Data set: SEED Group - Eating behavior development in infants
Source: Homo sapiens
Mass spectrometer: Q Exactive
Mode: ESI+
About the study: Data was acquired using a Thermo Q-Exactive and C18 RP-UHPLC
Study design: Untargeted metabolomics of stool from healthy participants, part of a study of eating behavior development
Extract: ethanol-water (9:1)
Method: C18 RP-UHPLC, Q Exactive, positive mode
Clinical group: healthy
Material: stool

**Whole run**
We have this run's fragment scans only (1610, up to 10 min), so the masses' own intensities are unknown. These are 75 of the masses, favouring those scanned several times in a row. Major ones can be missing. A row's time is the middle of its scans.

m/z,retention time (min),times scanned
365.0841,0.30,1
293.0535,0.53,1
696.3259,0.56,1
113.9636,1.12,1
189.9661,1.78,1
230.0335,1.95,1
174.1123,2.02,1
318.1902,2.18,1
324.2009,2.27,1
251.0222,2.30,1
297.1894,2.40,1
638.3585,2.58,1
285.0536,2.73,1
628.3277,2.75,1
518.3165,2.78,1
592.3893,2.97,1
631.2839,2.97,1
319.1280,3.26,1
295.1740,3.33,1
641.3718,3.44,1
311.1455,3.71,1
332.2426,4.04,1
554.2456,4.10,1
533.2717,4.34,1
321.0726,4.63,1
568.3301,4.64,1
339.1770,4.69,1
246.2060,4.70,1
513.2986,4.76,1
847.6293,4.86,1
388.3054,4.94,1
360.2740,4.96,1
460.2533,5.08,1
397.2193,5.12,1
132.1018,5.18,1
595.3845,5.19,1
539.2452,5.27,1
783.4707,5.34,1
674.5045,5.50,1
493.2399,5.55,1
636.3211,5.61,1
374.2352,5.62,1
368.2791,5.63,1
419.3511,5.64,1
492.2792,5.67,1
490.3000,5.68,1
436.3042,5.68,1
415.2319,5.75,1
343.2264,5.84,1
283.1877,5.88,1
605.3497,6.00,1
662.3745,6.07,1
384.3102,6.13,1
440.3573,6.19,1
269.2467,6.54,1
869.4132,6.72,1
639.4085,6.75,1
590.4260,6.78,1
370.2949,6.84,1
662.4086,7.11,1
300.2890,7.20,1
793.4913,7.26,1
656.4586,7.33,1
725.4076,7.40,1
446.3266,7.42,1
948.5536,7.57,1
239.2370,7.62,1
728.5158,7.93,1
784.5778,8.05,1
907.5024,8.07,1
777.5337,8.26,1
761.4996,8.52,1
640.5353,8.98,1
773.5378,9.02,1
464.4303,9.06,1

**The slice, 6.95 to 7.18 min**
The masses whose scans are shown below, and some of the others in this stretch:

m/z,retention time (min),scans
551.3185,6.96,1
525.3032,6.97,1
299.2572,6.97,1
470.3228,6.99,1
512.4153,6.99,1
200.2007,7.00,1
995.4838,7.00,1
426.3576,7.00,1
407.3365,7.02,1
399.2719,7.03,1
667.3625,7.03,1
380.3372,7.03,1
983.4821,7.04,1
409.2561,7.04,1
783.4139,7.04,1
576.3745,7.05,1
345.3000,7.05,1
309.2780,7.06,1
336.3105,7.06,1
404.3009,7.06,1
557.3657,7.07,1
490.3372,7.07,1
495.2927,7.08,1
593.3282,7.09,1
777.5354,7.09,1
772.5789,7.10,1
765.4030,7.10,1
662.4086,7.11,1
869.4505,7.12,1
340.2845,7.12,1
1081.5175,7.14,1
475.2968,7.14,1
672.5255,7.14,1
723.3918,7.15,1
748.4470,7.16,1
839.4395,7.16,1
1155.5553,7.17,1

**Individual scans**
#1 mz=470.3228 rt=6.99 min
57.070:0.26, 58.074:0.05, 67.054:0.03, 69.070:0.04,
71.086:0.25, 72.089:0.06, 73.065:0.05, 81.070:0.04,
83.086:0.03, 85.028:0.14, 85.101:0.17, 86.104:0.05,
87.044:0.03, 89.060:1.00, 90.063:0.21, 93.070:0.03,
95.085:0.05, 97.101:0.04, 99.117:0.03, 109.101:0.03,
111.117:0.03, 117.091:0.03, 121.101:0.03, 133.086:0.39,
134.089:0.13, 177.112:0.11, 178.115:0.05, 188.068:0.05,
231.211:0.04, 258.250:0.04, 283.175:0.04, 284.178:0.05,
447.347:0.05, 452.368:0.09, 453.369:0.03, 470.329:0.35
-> Ion formula probably C29H44NO4+. This scan alone may not settle the call. Confidence 0.86.
Annotated peaks:
m/z 470.329 precursor
m/z 95.085 C7H11+
m/z 85.101 C6H13+
m/z 85.028 C4H5O2+
m/z 81.070 C6H9+
m/z 73.065 C4H9O+
m/z 71.086 C5H11+
m/z 69.070 C5H9+
m/z 57.070 C4H9+

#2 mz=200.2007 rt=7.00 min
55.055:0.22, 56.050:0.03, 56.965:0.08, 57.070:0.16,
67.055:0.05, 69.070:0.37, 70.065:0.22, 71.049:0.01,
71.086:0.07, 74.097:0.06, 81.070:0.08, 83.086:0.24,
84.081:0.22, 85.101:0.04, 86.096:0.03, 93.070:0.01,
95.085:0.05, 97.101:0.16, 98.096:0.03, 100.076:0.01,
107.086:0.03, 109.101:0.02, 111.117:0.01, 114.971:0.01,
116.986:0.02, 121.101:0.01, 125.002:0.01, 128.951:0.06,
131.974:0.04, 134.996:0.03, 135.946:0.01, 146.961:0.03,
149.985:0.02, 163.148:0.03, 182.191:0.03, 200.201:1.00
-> Likely formula C12H25NO ([M+H]+, ion C12H26NO+). Confidence 0.85.
Annotated peaks:
m/z 200.201 precursor
m/z 182.191 C12H24N+ (H2O lost)
m/z 109.101 C8H13+
m/z 107.086 C8H11+
m/z 98.096 C6H12N+
m/z 97.101 C7H13+
m/z 95.085 C7H11+
m/z 86.096 C5H12N+
m/z 85.101 C6H13+
m/z 84.081 C5H10N+
m/z 83.086 C6H11+
m/z 81.070 C6H9+
m/z 74.097 C4H12N+
m/z 71.086 C5H11+
m/z 70.065 C4H8N+
m/z 69.070 C5H9+
m/z 67.055 C5H7+
m/z 57.070 C4H9+
m/z 56.050 C3H6N+
m/z 55.055 C4H7+

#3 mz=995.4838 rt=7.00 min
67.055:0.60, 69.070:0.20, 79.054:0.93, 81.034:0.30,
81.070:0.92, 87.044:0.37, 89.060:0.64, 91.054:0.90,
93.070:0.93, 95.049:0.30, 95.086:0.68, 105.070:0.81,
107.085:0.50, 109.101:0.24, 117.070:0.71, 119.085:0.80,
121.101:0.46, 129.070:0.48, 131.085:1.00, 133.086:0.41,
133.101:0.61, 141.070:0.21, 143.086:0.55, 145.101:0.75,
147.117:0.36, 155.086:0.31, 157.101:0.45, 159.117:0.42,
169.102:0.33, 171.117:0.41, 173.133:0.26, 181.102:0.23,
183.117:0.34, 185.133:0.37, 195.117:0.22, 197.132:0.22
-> Low-mass fragments fit 173.133 C13H17+, 171.117 C13H15+, 169.102 C13H13+, 159.117 C12H15+, 157.101 C12H13+, 155.086 C12H11+, 147.117 C11H15+, 145.101 C11H13+, 143.086 C11H11+, 141.070 C11H9+, 131.085 C10H11+, 129.070 C10H9+, 119.085 C9H11+, 117.070 C9H9+, 109.101 C8H13+, 107.085 C8H11+, 105.070 C8H9+, 95.086 C7H11+, 95.049 C6H7O+, 93.070 C7H9+, 91.054 C7H7+, 89.060 C4H9O2+, 87.044 C4H7O2+, 81.070 C6H9+, 81.034 C5H5O+, 79.054 C6H7+, 69.070 C5H9+, 67.055 C5H7+. Often a marker: 91.054 (benzyl or tropylium), 89.060 (polyethylene glycol unit); isomers are possible. No confident formula. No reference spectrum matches.

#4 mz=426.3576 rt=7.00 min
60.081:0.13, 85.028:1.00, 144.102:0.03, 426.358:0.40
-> Ion formula C25H48NO4+; adduct and structure open. Confidence 1.00. Class: Fatty Acyls.
Annotated peaks:
m/z 426.358 precursor
m/z 85.028 C4H5O2+
m/z 60.081 C3H10N+

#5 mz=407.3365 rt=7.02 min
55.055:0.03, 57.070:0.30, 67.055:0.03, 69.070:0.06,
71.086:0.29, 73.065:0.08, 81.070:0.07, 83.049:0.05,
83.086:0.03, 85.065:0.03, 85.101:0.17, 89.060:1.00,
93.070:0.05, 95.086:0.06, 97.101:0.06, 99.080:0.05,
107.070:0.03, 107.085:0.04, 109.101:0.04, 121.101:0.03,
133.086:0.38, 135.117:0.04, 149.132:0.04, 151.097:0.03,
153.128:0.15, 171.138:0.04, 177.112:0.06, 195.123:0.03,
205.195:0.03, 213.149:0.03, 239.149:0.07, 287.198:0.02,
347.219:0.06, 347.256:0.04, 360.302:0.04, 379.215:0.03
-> C22H46O6, [M+H]+: Laureth-5 or an isomer (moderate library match). CCCCCCCCCCCCOCCOCCOCCOCCOCCO The spectrum does not place double bonds or branches. Belongs to Organooxygen compounds.
Annotated peaks:
m/z 239.149 C10H23O6+
m/z 195.123 C8H19O5+
m/z 151.097 C6H15O4+
m/z 97.101 C7H13+
m/z 85.101 C6H13+
m/z 83.086 C6H11+
m/z 73.065 C4H9O+
m/z 71.086 C5H11+
m/z 69.070 C5H9+
m/z 57.070 C4H9+

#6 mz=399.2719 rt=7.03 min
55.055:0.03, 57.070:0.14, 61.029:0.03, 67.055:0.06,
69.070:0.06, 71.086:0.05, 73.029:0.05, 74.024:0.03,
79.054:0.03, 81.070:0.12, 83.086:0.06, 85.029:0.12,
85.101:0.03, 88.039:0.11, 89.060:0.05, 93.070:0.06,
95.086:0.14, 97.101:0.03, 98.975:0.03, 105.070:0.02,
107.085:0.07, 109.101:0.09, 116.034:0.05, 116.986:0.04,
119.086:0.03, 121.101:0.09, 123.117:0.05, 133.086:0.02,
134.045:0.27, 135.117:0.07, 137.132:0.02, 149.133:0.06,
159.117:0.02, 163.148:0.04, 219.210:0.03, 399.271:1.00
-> Ion formula probably C20H40NaO6+. This scan alone may not settle the call. Confidence 0.75.
Annotated peaks:
m/z 399.271 precursor
m/z 219.210 C16H27+
m/z 163.148 C12H19+
m/z 159.117 C12H15+
m/z 149.133 C11H17+
m/z 137.132 C10H17+
m/z 135.117 C10H15+
m/z 123.117 C9H15+
m/z 119.086 C9H11+
m/z 109.101 C8H13+
m/z 107.085 C8H11+
m/z 105.070 C8H9+
m/z 97.101 C7H13+
m/z 95.086 C7H11+
m/z 93.070 C7H9+
m/z 89.060 C4H9O2+
m/z 85.101 C6H13+
m/z 85.029 C4H5O2+
m/z 83.086 C6H11+
m/z 81.070 C6H9+
m/z 79.054 C6H7+
m/z 73.029 C3H5O2+
m/z 71.086 C5H11+
m/z 69.070 C5H9+
m/z 67.055 C5H7+
m/z 61.029 C2H5O2+
m/z 57.070 C4H9+
m/z 55.055 C4H7+

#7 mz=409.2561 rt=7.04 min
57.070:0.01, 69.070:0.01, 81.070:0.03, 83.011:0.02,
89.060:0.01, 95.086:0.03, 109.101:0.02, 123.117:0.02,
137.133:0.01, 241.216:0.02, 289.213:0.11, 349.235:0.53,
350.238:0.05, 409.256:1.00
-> Likely formula C21H38O6 ([M+Na]+, ion C21H38NaO6+). Confidence 0.98.
Annotated peaks:
m/z 409.256 precursor
m/z 349.235 C19H34NaO4+ (C2H4O2 lost)
m/z 289.213 C17H30NaO2+
m/z 95.086 C7H11+
m/z 81.070 C6H9+

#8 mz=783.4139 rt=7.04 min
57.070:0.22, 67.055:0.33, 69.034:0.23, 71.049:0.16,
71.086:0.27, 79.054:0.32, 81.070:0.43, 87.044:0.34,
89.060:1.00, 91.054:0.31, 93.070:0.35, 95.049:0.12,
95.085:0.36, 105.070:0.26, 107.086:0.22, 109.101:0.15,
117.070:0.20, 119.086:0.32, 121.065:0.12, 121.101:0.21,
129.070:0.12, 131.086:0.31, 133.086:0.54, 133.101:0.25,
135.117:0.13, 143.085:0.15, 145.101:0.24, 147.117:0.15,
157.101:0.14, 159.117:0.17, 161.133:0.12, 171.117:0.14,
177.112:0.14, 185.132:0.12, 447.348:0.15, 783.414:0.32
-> Best formula C40H62O15 as [M+H]+; not identified further.
Annotated peaks:
m/z 783.414 precursor
m/z 447.348 C28H47O4+
m/z 185.132 C14H17+
m/z 177.112 C8H17O4+
m/z 171.117 C13H15+
m/z 161.133 C12H17+
m/z 159.117 C12H15+
m/z 157.101 C12H13+
m/z 147.117 C11H15+
m/z 145.101 C11H13+
m/z 143.085 C11H11+
m/z 135.117 C10H15+
m/z 131.086 C10H11+
m/z 129.070 C10H9+
m/z 121.065 C8H9O+
m/z 119.086 C9H11+
m/z 117.070 C9H9+
m/z 109.101 C8H13+
m/z 107.086 C8H11+
m/z 105.070 C8H9+
m/z 95.085 C7H11+
m/z 95.049 C6H7O+
m/z 93.070 C7H9+
m/z 91.054 C7H7+
m/z 89.060 C4H9O2+
m/z 87.044 C4H7O2+
m/z 81.070 C6H9+
m/z 79.054 C6H7+
m/z 71.086 C5H11+
m/z 71.049 C4H7O+
m/z 69.034 C4H5O+
m/z 67.055 C5H7+
m/z 57.070 C4H9+

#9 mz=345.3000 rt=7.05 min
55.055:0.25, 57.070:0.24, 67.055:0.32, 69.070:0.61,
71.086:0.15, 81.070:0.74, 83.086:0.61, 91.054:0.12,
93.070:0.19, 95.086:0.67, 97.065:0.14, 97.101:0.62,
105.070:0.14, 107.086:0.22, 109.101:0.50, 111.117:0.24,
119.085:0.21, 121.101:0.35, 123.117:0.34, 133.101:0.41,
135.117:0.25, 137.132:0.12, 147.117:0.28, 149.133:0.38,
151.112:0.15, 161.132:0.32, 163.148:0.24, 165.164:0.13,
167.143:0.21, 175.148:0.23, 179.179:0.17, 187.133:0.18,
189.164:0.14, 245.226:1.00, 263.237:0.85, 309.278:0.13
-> Likely formula C20H40O4 ([M+H]+, ion C20H41O4+). Confidence 0.99. Class: Fatty Acyls.
Structure candidates for C20H40O4 [M+H]+, most likely first:
ethyl 10,18-dihydroxyoctadecanoate, CCOC(=O)CCCCCCCCC(O)CCCCCCCCO (9%)
ethyl 9,18-dihydroxyoctadecanoate, CCOC(=O)CCCCCCCC(O)CCCCCCCCCO (7%)
something else (84%)
Annotated peaks:
m/z 309.278 C20H37O2+ (2 H2O lost)
m/z 263.237 C18H31O+
m/z 245.226 C18H29+
m/z 189.164 C14H21+
m/z 187.133 C10H19O3+
m/z 179.179 C13H23+
m/z 175.148 C13H19+
m/z 167.143 C11H19O+
m/z 165.164 C12H21+
m/z 163.148 C12H19+
m/z 161.132 C12H17+
m/z 151.112 C10H15O+
m/z 149.133 C11H17+
m/z 147.117 C11H15+
m/z 137.132 C10H17+
m/z 135.117 C10H15+
m/z 123.117 C9H15+
m/z 119.085 C9H11+
m/z 111.117 C8H15+
m/z 109.101 C8H13+
m/z 107.086 C8H11+
m/z 105.070 C8H9+
m/z 97.101 C7H13+
m/z 97.065 C6H9O+
m/z 95.086 C7H11+
m/z 93.070 C7H9+
m/z 91.054 C7H7+
m/z 83.086 C6H11+
m/z 81.070 C6H9+
m/z 71.086 C5H11+
m/z 69.070 C5H9+
m/z 67.055 C5H7+
m/z 57.070 C4H9+
m/z 55.055 C4H7+

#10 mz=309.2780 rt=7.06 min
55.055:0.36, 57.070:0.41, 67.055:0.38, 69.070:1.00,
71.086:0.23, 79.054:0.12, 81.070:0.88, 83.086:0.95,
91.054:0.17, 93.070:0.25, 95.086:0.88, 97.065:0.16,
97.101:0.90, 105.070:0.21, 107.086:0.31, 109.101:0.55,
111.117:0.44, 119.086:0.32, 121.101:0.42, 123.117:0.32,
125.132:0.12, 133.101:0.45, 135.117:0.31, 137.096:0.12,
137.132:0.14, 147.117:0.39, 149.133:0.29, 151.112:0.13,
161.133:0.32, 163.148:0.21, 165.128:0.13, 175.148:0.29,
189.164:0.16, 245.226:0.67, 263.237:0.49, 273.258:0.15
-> Elutes with scan 9, and the two masses fit one molecule, C20H40O4, as [M+H]+ there and [M+H-2H2O]+ here. So this ion is probably C20H37O2+.
Annotated peaks:
m/z 273.258 C20H33+ (2 H2O lost)
m/z 263.237 C18H31O+ (C2H6O lost)
m/z 245.226 C18H29+
m/z 165.128 C11H17O+
m/z 163.148 C12H19+
m/z 161.133 C12H17+
m/z 151.112 C10H15O+
m/z 149.133 C11H17+
m/z 147.117 C11H15+
m/z 137.132 C10H17+
m/z 137.096 C9H13O+
m/z 135.117 C10H15+
m/z 125.132 C9H17+
m/z 123.117 C9H15+
m/z 119.086 C9H11+
m/z 111.117 C8H15+
m/z 109.101 C8H13+
m/z 107.086 C8H11+
m/z 105.070 C8H9+
m/z 97.101 C7H13+
m/z 97.065 C6H9O+
m/z 95.086 C7H11+
m/z 93.070 C7H9+
m/z 91.054 C7H7+
m/z 83.086 C6H11+
m/z 81.070 C6H9+
m/z 79.054 C6H7+
m/z 71.086 C5H11+
m/z 69.070 C5H9+
m/z 67.055 C5H7+
m/z 57.070 C4H9+
m/z 55.055 C4H7+

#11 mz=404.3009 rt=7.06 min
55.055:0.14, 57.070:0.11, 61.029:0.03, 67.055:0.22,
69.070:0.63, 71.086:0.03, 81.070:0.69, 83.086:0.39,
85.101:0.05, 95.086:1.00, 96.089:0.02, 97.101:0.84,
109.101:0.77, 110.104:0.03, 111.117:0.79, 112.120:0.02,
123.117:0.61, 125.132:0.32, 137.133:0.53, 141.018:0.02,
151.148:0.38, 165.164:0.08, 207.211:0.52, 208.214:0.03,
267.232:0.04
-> Elutes with scan 7, and the two masses fit one molecule, C21H38O6, as [M+Na]+ there and [M+NH4]+ here. That would make the ion C21H42NO6+.
Annotated peaks:
m/z 267.232 C17H31O2+
m/z 207.211 C15H27+
m/z 165.164 C12H21+
m/z 151.148 C11H19+
m/z 137.133 C10H17+
m/z 125.132 C9H17+
m/z 123.117 C9H15+
m/z 111.117 C8H15+
m/z 109.101 C8H13+
m/z 97.101 C7H13+
m/z 95.086 C7H11+
m/z 85.101 C6H13+
m/z 83.086 C6H11+
m/z 81.070 C6H9+
m/z 69.070 C5H9+
m/z 67.055 C5H7+
m/z 57.070 C4H9+
m/z 55.055 C4H7+

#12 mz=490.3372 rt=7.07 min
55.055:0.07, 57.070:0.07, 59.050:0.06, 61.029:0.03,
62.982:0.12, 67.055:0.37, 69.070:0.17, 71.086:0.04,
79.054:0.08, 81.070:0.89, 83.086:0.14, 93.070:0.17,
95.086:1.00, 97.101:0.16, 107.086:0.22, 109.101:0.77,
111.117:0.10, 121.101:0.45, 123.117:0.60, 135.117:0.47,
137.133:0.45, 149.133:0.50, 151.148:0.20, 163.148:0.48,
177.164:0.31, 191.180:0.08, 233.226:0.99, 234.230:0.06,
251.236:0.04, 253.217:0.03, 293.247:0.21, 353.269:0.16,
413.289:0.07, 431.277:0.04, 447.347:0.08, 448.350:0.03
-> Likely formula C25H44O8 ([M+NH4]+, ion C25H48NO8+). Confidence 0.98. Class: Carboxylic acids and derivatives.
Annotated peaks:
m/z 413.289 C23H41O6+ (C2H7NO2 lost)
m/z 353.269 C21H37O4+
m/z 293.247 C19H33O2+
m/z 251.236 C17H31O+
m/z 233.226 C17H29+
m/z 191.180 C14H23+
m/z 177.164 C13H21+
m/z 163.148 C12H19+
m/z 151.148 C11H19+
m/z 149.133 C11H17+
m/z 137.133 C10H17+
m/z 135.117 C10H15+
m/z 123.117 C9H15+
m/z 111.117 C8H15+
m/z 109.101 C8H13+
m/z 107.086 C8H11+
m/z 97.101 C7H13+
m/z 95.086 C7H11+
m/z 93.070 C7H9+
m/z 83.086 C6H11+
m/z 81.070 C6H9+
m/z 79.054 C6H7+
m/z 71.086 C5H11+
m/z 69.070 C5H9+
m/z 67.055 C5H7+
m/z 59.050 C3H7O+
m/z 57.070 C4H9+
m/z 55.055 C4H7+

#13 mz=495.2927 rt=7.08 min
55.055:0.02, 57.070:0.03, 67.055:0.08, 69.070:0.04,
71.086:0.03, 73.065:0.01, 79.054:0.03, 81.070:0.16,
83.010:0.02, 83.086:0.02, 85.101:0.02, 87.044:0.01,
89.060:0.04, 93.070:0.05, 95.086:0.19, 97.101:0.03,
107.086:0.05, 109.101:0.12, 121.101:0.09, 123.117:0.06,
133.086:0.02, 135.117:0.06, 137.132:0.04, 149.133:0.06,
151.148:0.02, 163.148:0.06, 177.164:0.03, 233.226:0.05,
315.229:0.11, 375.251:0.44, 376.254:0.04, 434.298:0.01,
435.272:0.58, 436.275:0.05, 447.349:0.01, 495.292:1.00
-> Elutes with scan 12, and together they fit one molecule, C25H44O8, as [M+NH4]+ there and [M+Na]+ here. So this ion is probably C25H44NaO8+.
Annotated peaks:
m/z 495.292 precursor
m/z 435.272 C23H40NaO6+ (C2H4O2 lost)
m/z 375.251 C21H36NaO4+
m/z 315.229 C19H32NaO2+
m/z 233.226 C17H29+
m/z 177.164 C13H21+
m/z 163.148 C12H19+
m/z 149.133 C11H17+
m/z 137.132 C10H17+
m/z 135.117 C10H15+
m/z 123.117 C9H15+
m/z 109.101 C8H13+
m/z 107.086 C8H11+
m/z 97.101 C7H13+
m/z 95.086 C7H11+
m/z 93.070 C7H9+
m/z 89.060 C4H9O2+
m/z 83.086 C6H11+
m/z 81.070 C6H9+
m/z 79.054 C6H7+
m/z 71.086 C5H11+
m/z 69.070 C5H9+
m/z 67.055 C5H7+
m/z 57.070 C4H9+

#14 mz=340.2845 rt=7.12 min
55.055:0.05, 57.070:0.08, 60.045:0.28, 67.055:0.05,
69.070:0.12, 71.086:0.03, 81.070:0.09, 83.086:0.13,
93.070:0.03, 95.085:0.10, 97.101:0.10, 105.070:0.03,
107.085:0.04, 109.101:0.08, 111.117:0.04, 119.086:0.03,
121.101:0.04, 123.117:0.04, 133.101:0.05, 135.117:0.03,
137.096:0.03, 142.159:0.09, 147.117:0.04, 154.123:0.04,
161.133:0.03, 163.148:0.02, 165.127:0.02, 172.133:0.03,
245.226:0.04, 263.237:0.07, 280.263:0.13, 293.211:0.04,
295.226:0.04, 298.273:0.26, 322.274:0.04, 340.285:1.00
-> Ion formula C20H38NO3+; adduct and structure open. Confidence 1.00.
Annotated peaks:
m/z 340.285 precursor
m/z 322.274 C20H36NO2+ (H2O lost)
m/z 298.273 C18H36NO2+ (C2H2O lost)
m/z 295.226 C18H31O3+ (C2H7N lost)
m/z 280.263 C18H34NO+ (C2H4O2 lost)
m/z 263.237 C18H31O+ (C2H7NO2 lost)
m/z 245.226 C18H29+
m/z 172.133 C9H18NO2+
m/z 165.127 C11H17O+
m/z 163.148 C12H19+
m/z 161.133 C12H17+
m/z 154.123 C9H16NO+
m/z 147.117 C11H15+
m/z 142.159 C9H20N+
m/z 137.096 C9H13O+
m/z 135.117 C10H15+
m/z 123.117 C9H15+
m/z 119.086 C9H11+
m/z 111.117 C8H15+
m/z 109.101 C8H13+
m/z 107.085 C8H11+
m/z 105.070 C8H9+
m/z 97.101 C7H13+
m/z 95.085 C7H11+
m/z 93.070 C7H9+
m/z 83.086 C6H11+
m/z 81.070 C6H9+
m/z 71.086 C5H11+
m/z 69.070 C5H9+
m/z 67.055 C5H7+
m/z 60.045 C2H6NO+
m/z 57.070 C4H9+
m/z 55.055 C4H7+

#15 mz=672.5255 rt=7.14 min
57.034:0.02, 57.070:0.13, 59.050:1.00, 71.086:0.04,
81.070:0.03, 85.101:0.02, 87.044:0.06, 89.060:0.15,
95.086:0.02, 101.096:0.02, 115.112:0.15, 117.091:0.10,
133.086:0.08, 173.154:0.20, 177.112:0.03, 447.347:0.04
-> Likely formula C34H70O11 ([M+NH4]+, ion C34H74NO11+). Confidence 0.97. Class: Organooxygen compounds.
Structure candidates for C34H70O11 [M+NH4]+, most likely first:
CCCCOC(C)COC(C)COC(C)COC(C)COC(C)COC(C)COC(C)COC(C)COC(C)COC(C)CO (20%)
CCCCOCC(C)OCC(C)OCC(C)OCC(C)OCC(C)OCC(C)OCC(C)OCC(C)OCC(C)OCC(C)O (in silico) (18%)
something else (62%)
Annotated peaks:
m/z 173.154 C10H21O2+
m/z 117.091 C6H13O2+
m/z 115.112 C7H15O+
m/z 89.060 C4H9O2+
m/z 87.044 C4H7O2+
m/z 71.086 C5H11+
m/z 59.050 C3H7O+
m/z 57.070 C4H9+

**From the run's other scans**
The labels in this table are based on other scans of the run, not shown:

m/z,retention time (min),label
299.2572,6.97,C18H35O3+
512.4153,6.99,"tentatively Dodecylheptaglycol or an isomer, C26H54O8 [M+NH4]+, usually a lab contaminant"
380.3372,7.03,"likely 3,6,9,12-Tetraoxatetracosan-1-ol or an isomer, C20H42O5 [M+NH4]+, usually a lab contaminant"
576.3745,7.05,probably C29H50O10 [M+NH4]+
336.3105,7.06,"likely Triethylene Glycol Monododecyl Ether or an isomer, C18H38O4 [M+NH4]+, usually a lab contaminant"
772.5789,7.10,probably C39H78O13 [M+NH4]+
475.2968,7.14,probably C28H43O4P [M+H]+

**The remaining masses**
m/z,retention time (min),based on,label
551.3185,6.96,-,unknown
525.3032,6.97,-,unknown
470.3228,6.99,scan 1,tentatively C29H44NO4+
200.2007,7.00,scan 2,probably C12H25NO [M+H]+
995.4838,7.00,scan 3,unknown
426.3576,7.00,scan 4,C25H48NO4+
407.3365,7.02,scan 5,"tentatively Laureth-5 or an isomer, C22H46O6 [M+H]+, usually a lab contaminant"
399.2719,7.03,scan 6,tentatively C20H40NaO6+
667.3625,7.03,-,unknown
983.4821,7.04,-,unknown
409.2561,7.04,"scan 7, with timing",probably [M+Na]+ of the molecule that gives 404.3009 (C21H38O6)
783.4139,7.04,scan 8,probably C40H62O15 [M+H]+
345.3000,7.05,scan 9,probably C20H40O4 [M+H]+
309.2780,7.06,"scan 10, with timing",probably [M+H-2H2O]+ of the molecule that gives 345.3000 (C20H40O4)
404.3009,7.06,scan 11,probably C21H38O6 [M+NH4]+
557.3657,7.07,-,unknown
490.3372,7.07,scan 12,probably C25H44O8 [M+NH4]+
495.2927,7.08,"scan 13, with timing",probably [M+Na]+ of the molecule that gives 490.3372 (C25H44O8)
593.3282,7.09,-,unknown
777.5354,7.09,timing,probably [M+Na]+ of the molecule that gives 772.5789 (C39H78O13)
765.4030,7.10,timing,probably [M+H-H2O]+ of the molecule that gives 783.4139 (C40H62O15)
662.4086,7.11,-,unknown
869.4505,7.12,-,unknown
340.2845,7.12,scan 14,C20H38NO3+
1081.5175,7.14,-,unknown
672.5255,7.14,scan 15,probably C34H70O11 [M+NH4]+
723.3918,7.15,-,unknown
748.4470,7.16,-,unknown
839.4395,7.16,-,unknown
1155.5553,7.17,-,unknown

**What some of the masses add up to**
- At 7.04 min, 2 masses probably come from one molecule, C40H62O15: 783.4139 [M+H]+ and 765.4030 [M+H-H2O]+.
- At 7.05 min, 2 masses probably come from one molecule, C20H40O4: 345.3000 [M+H]+ and 309.2780 [M+H-2H2O]+.
- At 7.06 min, 2 masses probably come from one molecule, C21H38O6: 404.3009 [M+NH4]+ and 409.2561 [M+Na]+.
- At 7.07 min, 2 masses probably come from one molecule, C25H44O8: 490.3372 [M+NH4]+ and 495.2927 [M+Na]+.
- At 7.10 min, 2 masses probably come from one molecule, C39H78O13: 772.5789 [M+NH4]+ and 777.5354 [M+Na]+.